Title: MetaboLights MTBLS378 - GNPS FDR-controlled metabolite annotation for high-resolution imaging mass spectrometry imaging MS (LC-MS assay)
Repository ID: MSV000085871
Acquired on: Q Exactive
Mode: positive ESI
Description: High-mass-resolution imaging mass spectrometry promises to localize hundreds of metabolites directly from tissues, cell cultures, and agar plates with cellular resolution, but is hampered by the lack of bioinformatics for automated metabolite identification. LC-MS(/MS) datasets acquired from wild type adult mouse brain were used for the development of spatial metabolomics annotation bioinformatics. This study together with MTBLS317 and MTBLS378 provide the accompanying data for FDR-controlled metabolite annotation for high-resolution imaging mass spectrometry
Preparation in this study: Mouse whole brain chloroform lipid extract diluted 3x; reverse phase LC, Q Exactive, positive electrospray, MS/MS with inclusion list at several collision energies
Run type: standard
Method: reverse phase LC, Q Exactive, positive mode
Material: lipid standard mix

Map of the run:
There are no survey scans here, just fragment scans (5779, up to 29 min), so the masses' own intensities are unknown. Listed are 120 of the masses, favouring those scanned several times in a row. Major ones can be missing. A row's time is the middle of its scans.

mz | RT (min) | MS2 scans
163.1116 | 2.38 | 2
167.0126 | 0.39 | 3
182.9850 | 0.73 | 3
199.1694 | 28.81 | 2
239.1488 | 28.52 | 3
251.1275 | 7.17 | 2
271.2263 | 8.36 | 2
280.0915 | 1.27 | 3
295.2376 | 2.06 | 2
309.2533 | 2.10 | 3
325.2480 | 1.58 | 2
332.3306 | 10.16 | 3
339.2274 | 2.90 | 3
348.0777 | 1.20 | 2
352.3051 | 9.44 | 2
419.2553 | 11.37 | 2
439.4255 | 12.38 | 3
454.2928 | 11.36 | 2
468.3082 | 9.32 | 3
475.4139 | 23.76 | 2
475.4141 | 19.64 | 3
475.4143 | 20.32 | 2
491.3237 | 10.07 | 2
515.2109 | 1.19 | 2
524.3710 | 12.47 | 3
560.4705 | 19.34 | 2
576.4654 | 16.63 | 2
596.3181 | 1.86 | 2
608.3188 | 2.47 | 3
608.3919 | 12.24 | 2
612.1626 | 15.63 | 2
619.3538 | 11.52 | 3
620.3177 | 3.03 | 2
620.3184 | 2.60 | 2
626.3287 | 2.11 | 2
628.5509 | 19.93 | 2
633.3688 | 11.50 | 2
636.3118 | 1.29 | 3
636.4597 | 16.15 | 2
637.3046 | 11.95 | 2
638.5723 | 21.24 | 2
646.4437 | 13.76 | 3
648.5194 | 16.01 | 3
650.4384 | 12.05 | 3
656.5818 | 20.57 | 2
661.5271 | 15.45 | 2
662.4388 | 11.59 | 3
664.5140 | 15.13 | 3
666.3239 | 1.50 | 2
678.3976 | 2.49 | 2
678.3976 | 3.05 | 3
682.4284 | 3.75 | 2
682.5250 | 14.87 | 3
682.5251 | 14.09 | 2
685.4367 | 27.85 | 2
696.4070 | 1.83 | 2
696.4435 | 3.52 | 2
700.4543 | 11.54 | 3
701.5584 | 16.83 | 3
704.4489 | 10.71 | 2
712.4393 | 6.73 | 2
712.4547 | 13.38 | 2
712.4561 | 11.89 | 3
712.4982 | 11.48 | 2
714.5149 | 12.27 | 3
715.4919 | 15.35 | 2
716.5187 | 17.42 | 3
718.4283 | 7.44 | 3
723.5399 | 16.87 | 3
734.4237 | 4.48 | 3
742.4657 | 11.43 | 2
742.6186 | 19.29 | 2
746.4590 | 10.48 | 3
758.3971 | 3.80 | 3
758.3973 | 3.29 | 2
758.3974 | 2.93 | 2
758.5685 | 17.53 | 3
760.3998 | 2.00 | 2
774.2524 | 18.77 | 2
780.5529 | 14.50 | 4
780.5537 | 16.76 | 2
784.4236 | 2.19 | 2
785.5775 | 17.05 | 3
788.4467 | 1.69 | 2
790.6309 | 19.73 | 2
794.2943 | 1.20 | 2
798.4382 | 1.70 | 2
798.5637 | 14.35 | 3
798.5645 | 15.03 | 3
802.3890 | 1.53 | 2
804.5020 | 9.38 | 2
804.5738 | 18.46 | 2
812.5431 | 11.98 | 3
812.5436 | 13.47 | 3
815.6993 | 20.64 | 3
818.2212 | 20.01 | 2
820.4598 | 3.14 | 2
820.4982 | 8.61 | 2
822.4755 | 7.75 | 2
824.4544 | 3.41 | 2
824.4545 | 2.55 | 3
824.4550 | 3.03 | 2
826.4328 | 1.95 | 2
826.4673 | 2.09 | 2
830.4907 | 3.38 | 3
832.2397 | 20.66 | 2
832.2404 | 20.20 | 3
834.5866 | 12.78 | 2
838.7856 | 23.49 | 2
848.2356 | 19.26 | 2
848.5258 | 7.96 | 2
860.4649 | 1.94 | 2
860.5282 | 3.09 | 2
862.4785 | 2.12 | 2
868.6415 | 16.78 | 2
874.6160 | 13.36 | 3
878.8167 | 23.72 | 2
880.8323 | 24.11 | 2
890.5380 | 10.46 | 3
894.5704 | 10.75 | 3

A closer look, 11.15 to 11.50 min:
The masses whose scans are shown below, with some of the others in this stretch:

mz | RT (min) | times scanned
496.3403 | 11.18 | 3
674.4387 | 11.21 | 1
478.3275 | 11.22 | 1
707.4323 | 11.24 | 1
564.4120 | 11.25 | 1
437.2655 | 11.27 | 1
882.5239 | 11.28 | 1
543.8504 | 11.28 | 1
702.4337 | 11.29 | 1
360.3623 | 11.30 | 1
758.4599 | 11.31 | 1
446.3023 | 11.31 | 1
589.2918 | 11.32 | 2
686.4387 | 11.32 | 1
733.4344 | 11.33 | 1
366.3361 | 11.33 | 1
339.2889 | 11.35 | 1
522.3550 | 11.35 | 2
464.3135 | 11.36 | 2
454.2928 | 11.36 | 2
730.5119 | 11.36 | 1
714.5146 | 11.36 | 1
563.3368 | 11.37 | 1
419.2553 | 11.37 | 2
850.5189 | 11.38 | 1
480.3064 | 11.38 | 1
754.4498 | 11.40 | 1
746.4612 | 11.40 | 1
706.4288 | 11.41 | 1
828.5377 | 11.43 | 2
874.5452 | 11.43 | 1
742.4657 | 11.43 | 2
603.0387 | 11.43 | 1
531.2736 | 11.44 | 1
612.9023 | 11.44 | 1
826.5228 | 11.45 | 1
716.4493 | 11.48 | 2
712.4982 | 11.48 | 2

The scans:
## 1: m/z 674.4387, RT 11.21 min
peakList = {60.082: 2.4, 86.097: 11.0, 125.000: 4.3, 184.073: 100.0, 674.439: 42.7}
Best ion formula, uncertain: C35H65NO9P+. Confidence 0.90.
Annotated peaks: 674.439: C35H65NO9P+ precursor | 86.097: C5H12N+

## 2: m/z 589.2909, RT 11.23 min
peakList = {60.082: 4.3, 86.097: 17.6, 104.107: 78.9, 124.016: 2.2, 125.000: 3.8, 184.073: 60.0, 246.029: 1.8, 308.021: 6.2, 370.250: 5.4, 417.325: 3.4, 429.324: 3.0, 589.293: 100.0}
Fragments with one fitting formula: 104.107 C5H14NO+, 86.097 C5H12N+, 60.082 C3H10N+. Often a marker: 104.107 (choline); isomers are possible.

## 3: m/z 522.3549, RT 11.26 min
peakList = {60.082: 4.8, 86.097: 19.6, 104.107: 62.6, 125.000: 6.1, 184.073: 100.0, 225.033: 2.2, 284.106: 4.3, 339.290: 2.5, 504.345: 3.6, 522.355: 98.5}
lysophosphatidylcholine; LPC 18:1; C26H52NO7P; [M+H]+.
Annotated peaks: 522.355: C26H53NO7P+ precursor | 284.106: C13H19NO4P+ | 104.107: C5H14NO+ | 86.097: C5H12N+ | 60.082: C3H10N+

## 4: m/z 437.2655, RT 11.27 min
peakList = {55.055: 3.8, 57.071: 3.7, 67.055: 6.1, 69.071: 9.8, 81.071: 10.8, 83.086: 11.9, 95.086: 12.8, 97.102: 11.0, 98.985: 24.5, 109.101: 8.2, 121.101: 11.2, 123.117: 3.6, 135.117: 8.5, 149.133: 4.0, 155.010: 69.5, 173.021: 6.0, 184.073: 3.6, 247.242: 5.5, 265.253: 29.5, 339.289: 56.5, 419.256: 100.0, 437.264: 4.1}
C21H42O7P+; most likely C21H41O7P as [M+H]+. No structure assigned. Confidence 0.94.
Annotated peaks: 437.264: C21H42O7P+ precursor | 419.256: C21H40O6P+ (loss of H2O) | 265.253: C18H33O+ (loss of C3H9O6P) | 247.242: C18H31+ | 173.021: C3H10O6P+ | 155.010: C3H8O5P+ | 135.117: C10H15+ | 121.101: C9H13+ | 109.101: C8H13+ | 98.985: H4O4P+ | 97.102: C7H13+ | 95.086: C7H11+ | 83.086: C6H11+ | 81.071: C6H9+ | 69.071: C5H9+ | 67.055: C5H7+

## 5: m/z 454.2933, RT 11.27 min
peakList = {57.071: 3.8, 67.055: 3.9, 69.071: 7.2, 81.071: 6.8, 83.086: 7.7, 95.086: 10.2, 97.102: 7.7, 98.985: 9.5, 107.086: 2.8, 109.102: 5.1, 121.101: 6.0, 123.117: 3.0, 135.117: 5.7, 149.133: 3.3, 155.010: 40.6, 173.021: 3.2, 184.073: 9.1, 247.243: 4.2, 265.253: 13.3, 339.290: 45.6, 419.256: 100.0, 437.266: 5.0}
Composition C21H45NO7P+; not identified further.

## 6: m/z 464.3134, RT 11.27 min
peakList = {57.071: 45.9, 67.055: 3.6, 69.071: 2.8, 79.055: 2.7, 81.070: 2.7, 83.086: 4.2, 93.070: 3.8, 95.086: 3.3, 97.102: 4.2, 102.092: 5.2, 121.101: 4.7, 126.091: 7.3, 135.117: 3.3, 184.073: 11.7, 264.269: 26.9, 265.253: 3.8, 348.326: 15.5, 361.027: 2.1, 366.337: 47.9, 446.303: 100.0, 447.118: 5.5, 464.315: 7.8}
A weak lead: CerP 23:1;O2, C23H46NO6P, [M+H]+. Confidence 0.92.
Annotated peaks: 464.315: C23H47NO6P+ precursor | 446.303: C23H45NO5P+ (loss of H2O) | 264.269: C18H34N+ | 126.091: C7H12NO+ | 121.101: C9H13+ | 102.092: C5H12NO+ | 97.102: C7H13+ | 83.086: C6H11+ | 57.071: C4H9+

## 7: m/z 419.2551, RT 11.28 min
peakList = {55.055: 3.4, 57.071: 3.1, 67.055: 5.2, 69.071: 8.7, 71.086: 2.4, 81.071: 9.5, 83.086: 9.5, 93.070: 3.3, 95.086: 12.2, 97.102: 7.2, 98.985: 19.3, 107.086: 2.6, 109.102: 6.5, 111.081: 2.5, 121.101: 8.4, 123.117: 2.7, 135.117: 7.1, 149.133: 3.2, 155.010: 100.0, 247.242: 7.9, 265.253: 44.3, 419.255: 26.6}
[M+H]+ of C21H39O6P; a weak lead is CPA(18:1(9Z)/0:0), CCCCCCCCC=CCCCCCCCC(=O)OCC1COP(=O)(O)O1 or something close to it. Confidence 0.50.
Annotated peaks: 419.255: C21H40O6P+ precursor | 155.010: C3H8O5P+ | 135.117: C10H15+ | 121.101: C9H13+ | 109.102: C8H13+ | 98.985: H4O4P+ | 97.102: C7H13+ | 95.086: C7H11+ | 83.086: C6H11+ | 81.071: C6H9+ | 69.071: C5H9+ | 67.055: C5H7+

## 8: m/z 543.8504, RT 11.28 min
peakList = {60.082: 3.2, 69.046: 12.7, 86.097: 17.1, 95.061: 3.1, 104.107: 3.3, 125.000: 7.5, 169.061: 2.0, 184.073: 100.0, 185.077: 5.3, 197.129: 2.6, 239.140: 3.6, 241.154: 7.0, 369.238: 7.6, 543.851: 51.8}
Fragments with one fitting formula: 86.097 C5H12N+, 69.046 C3H5N2+.

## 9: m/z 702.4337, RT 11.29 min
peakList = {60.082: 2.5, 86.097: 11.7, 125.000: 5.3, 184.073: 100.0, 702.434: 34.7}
A weak lead: PS 30:3, C36H64NO10P, [M+H]+. Confidence 0.54.
Annotated peaks: 702.434: C36H65NO10P+ precursor | 86.097: C5H12N+

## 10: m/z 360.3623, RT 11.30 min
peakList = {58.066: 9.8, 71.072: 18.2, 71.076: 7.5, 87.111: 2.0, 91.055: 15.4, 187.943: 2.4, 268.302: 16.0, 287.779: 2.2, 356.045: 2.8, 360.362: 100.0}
Composition C25H46N+; not identified further. This scan alone may not settle the call. Confidence 0.97.
Annotated peaks: 360.362: C25H46N+ precursor | 268.302: C18H38N+ (loss of C7H8) | 91.055: C7H7+ | 58.066: C3H8N+

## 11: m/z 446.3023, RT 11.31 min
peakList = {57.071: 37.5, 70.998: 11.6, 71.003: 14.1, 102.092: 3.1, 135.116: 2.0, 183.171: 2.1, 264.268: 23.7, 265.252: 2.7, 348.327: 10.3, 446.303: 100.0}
Appears at about the same time as scan 6, and together they fit one molecule, C23H46NO6P, as [M+H]+ there and [M+H-H2O]+ here. The ion is then C23H45NO5P+.

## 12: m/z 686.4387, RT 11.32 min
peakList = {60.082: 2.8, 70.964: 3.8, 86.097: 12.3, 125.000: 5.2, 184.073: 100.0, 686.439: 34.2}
Best ion formula, uncertain: C36H65NO9P+. Confidence 0.63. Class: Glycerophospholipids.
Annotated peaks: 686.439: C36H65NO9P+ precursor | 86.097: C5H12N+

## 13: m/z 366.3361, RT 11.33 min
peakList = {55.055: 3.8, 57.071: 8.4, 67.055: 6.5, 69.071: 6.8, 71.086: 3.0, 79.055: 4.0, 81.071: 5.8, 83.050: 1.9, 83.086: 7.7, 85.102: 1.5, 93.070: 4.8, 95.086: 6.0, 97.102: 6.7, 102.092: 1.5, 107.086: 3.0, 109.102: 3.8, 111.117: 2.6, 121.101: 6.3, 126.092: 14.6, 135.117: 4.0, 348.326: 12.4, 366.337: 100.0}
Composition C23H44NO2+; not identified further. Confidence 0.99.
Annotated peaks: 366.337: C23H44NO2+ precursor | 135.117: C10H15+ | 126.092: C7H12NO+ | 121.101: C9H13+ | 111.117: C8H15+ | 109.102: C8H13+ | 107.086: C8H11+ | 102.092: C5H12NO+ | 97.102: C7H13+ | 95.086: C7H11+ | 93.070: C7H9+ | 85.102: C6H13+ | 83.086: C6H11+ | 83.050: C5H7O+ | 81.071: C6H9+ | 79.055: C6H7+ | 71.086: C5H11+ | 69.071: C5H9+ | 67.055: C5H7+ | 57.071: C4H9+ | 55.055: C4H7+

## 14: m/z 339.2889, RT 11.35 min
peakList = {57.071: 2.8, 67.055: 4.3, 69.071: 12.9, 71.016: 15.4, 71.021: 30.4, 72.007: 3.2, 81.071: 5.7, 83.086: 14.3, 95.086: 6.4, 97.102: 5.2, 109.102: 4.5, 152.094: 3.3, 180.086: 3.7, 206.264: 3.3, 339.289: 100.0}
Composition C21H39O3+; not identified further.

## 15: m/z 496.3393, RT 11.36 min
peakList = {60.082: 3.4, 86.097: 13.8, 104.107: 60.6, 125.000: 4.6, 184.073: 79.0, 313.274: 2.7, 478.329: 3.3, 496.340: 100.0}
[M+H]+ of LPC 16:0, C24H50NO7P (rule-based lipid annotation).
Annotated peaks: 496.340: C24H51NO7P+ precursor | 478.329: C24H49NO6P+ (loss of H2O) | 104.107: C5H14NO+ | 86.097: C5H12N+ | 60.082: C3H10N+

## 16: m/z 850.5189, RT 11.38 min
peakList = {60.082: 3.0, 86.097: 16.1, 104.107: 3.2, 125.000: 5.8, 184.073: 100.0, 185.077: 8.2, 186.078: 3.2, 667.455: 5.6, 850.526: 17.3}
Best ion formula, uncertain: C44H78NNaO11P+. This ion alone may not settle the call. Confidence 0.84.
Annotated peaks: 850.526: C44H78NNaO11P+ precursor | 86.097: C5H12N+

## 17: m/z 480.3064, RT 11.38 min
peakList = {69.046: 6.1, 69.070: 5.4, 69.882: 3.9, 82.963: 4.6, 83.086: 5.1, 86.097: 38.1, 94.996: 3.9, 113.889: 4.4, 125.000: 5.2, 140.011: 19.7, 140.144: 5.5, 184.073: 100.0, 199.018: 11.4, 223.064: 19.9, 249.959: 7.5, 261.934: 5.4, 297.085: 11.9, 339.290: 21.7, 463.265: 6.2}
Best ion formula, uncertain: C23H47NO7P+. Confidence 0.51.
Annotated peaks: 339.290: C21H39O3+ (loss of C2H8NO4P) | 140.144: C9H18N+ | 140.011: C2H7NO4P+ | 86.097: C5H12N+ | 83.086: C6H11+ | 69.070: C5H9+

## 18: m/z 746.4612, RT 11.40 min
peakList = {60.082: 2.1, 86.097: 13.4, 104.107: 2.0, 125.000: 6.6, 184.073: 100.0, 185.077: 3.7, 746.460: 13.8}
A weak lead: PC 30:4;O3, C38H68NO11P, [M+H]+. Confidence 0.85.
Annotated peaks: 746.460: C38H69NO11P+ precursor | 86.097: C5H12N+

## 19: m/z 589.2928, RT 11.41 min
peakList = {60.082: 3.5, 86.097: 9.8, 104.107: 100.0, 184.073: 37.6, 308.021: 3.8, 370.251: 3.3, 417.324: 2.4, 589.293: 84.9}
Fragments with one fitting formula: 104.107 C5H14NO+, 86.097 C5H12N+. Often a marker: 104.107 (choline); isomers are possible.

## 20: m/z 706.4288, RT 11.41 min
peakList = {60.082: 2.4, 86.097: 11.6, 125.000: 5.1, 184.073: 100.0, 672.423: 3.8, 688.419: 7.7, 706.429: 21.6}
Best ion formula, uncertain: C35H65NO11P+.
Annotated peaks: 706.429: C35H65NO11P+ precursor | 688.419: C35H63NO10P+ (loss of H2O) | 86.097: C5H12N+

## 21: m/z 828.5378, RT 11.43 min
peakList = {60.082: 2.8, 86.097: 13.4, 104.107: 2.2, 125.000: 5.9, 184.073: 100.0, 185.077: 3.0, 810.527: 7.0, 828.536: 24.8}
Probably PC 36:5;O3, C44H78NO11P, as [M+H]+. Confidence 0.79.
Annotated peaks: 828.536: C44H79NO11P+ precursor | 86.097: C5H12N+

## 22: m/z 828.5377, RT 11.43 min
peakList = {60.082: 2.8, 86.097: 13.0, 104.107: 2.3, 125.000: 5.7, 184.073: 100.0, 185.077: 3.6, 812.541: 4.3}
Probably PC 36:5;O3, C44H78NO11P, as [M+H]+. Confidence 0.79.
Annotated peaks: 86.097: C5H12N+

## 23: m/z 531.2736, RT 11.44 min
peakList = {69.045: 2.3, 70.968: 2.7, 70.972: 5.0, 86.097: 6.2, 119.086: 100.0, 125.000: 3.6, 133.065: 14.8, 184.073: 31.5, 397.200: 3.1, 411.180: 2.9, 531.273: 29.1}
Fragments with one fitting formula: 119.086 C9H11+, 86.097 C5H12N+.

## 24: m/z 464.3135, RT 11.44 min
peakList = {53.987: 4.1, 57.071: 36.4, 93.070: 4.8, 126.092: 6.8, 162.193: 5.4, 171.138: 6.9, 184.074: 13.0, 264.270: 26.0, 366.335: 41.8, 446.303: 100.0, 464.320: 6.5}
Composition C23H47NO6P+; not identified further.

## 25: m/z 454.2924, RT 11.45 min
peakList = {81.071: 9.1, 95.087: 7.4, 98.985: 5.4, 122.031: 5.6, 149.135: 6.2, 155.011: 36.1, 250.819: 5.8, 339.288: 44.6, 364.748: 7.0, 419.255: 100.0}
Composition C21H45NO7P+; not identified further. This scan alone may not settle the call.

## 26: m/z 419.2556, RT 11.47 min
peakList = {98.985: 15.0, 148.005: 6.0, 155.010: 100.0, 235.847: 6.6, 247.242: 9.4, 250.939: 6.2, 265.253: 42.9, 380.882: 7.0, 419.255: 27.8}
Best ion formula, uncertain: C21H40O6P+. Confidence 0.76. Class: Glycerophospholipids.
Annotated peaks: 419.255: C21H40O6P+ precursor | 265.253: C18H33O+ (loss of C3H7O5P) | 155.010: C3H8O5P+ | 98.985: H4O4P+

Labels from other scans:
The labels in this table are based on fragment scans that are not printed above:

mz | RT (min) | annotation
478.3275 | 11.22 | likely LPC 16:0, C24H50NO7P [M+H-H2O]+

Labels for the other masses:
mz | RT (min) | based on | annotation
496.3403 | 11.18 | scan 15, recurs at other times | LPC 16:0, C24H50NO7P [M+H]+ (perhaps background, or a peak's tail)
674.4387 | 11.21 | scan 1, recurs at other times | tentatively C35H65NO9P+ (perhaps background, or a peak's tail)
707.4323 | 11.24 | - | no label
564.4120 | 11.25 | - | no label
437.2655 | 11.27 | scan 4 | probably C21H41O7P [M+H]+
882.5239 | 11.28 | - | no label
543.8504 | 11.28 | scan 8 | no label
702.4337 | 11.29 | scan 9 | tentatively PS 30:3, C36H64NO10P [M+H]+
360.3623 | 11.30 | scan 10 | probably C25H46N+
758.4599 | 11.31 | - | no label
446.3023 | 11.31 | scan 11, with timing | probably [M+H-H2O]+ of the molecule that gives 464.3135 (tentatively CerP 23:1;O2)
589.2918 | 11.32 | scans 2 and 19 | no label
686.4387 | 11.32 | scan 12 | tentatively C36H65NO9P+
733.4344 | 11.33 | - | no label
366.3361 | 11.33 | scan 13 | C23H44NO2+
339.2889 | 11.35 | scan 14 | probably C21H39O3+
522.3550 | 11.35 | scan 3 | LPC 18:1, C26H52NO7P [M+H]+
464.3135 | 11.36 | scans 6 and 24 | tentatively CerP 23:1;O2, C23H46NO6P [M+H]+
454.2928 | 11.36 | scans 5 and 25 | probably C21H45NO7P+
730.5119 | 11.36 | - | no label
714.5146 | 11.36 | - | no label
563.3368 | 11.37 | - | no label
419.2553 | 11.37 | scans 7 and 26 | tentatively CPA(18:1(9Z)/0:0) or an isomer, C21H39O6P [M+H]+
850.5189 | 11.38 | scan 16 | tentatively C44H78NNaO11P+
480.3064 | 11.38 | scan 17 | tentatively C23H47NO7P+
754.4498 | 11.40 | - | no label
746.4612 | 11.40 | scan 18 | tentatively PC 30:4;O3, C38H68NO11P [M+H]+
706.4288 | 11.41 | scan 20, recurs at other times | tentatively C35H65NO11P+ (perhaps background, or a peak's tail)
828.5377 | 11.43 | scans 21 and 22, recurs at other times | likely PC 36:5;O3, C44H78NO11P [M+H]+ (perhaps background, or a peak's tail)
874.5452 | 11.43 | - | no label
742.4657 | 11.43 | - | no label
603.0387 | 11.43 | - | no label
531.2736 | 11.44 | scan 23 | no label
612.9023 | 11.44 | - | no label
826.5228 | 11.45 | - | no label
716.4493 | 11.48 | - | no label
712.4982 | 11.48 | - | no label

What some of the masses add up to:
- At 11.36 min, 2 masses probably come from one molecule, tentatively CerP 23:1;O2 (C23H46NO6P): 464.3135 [M+H]+ and 446.3023 [M+H-H2O]+.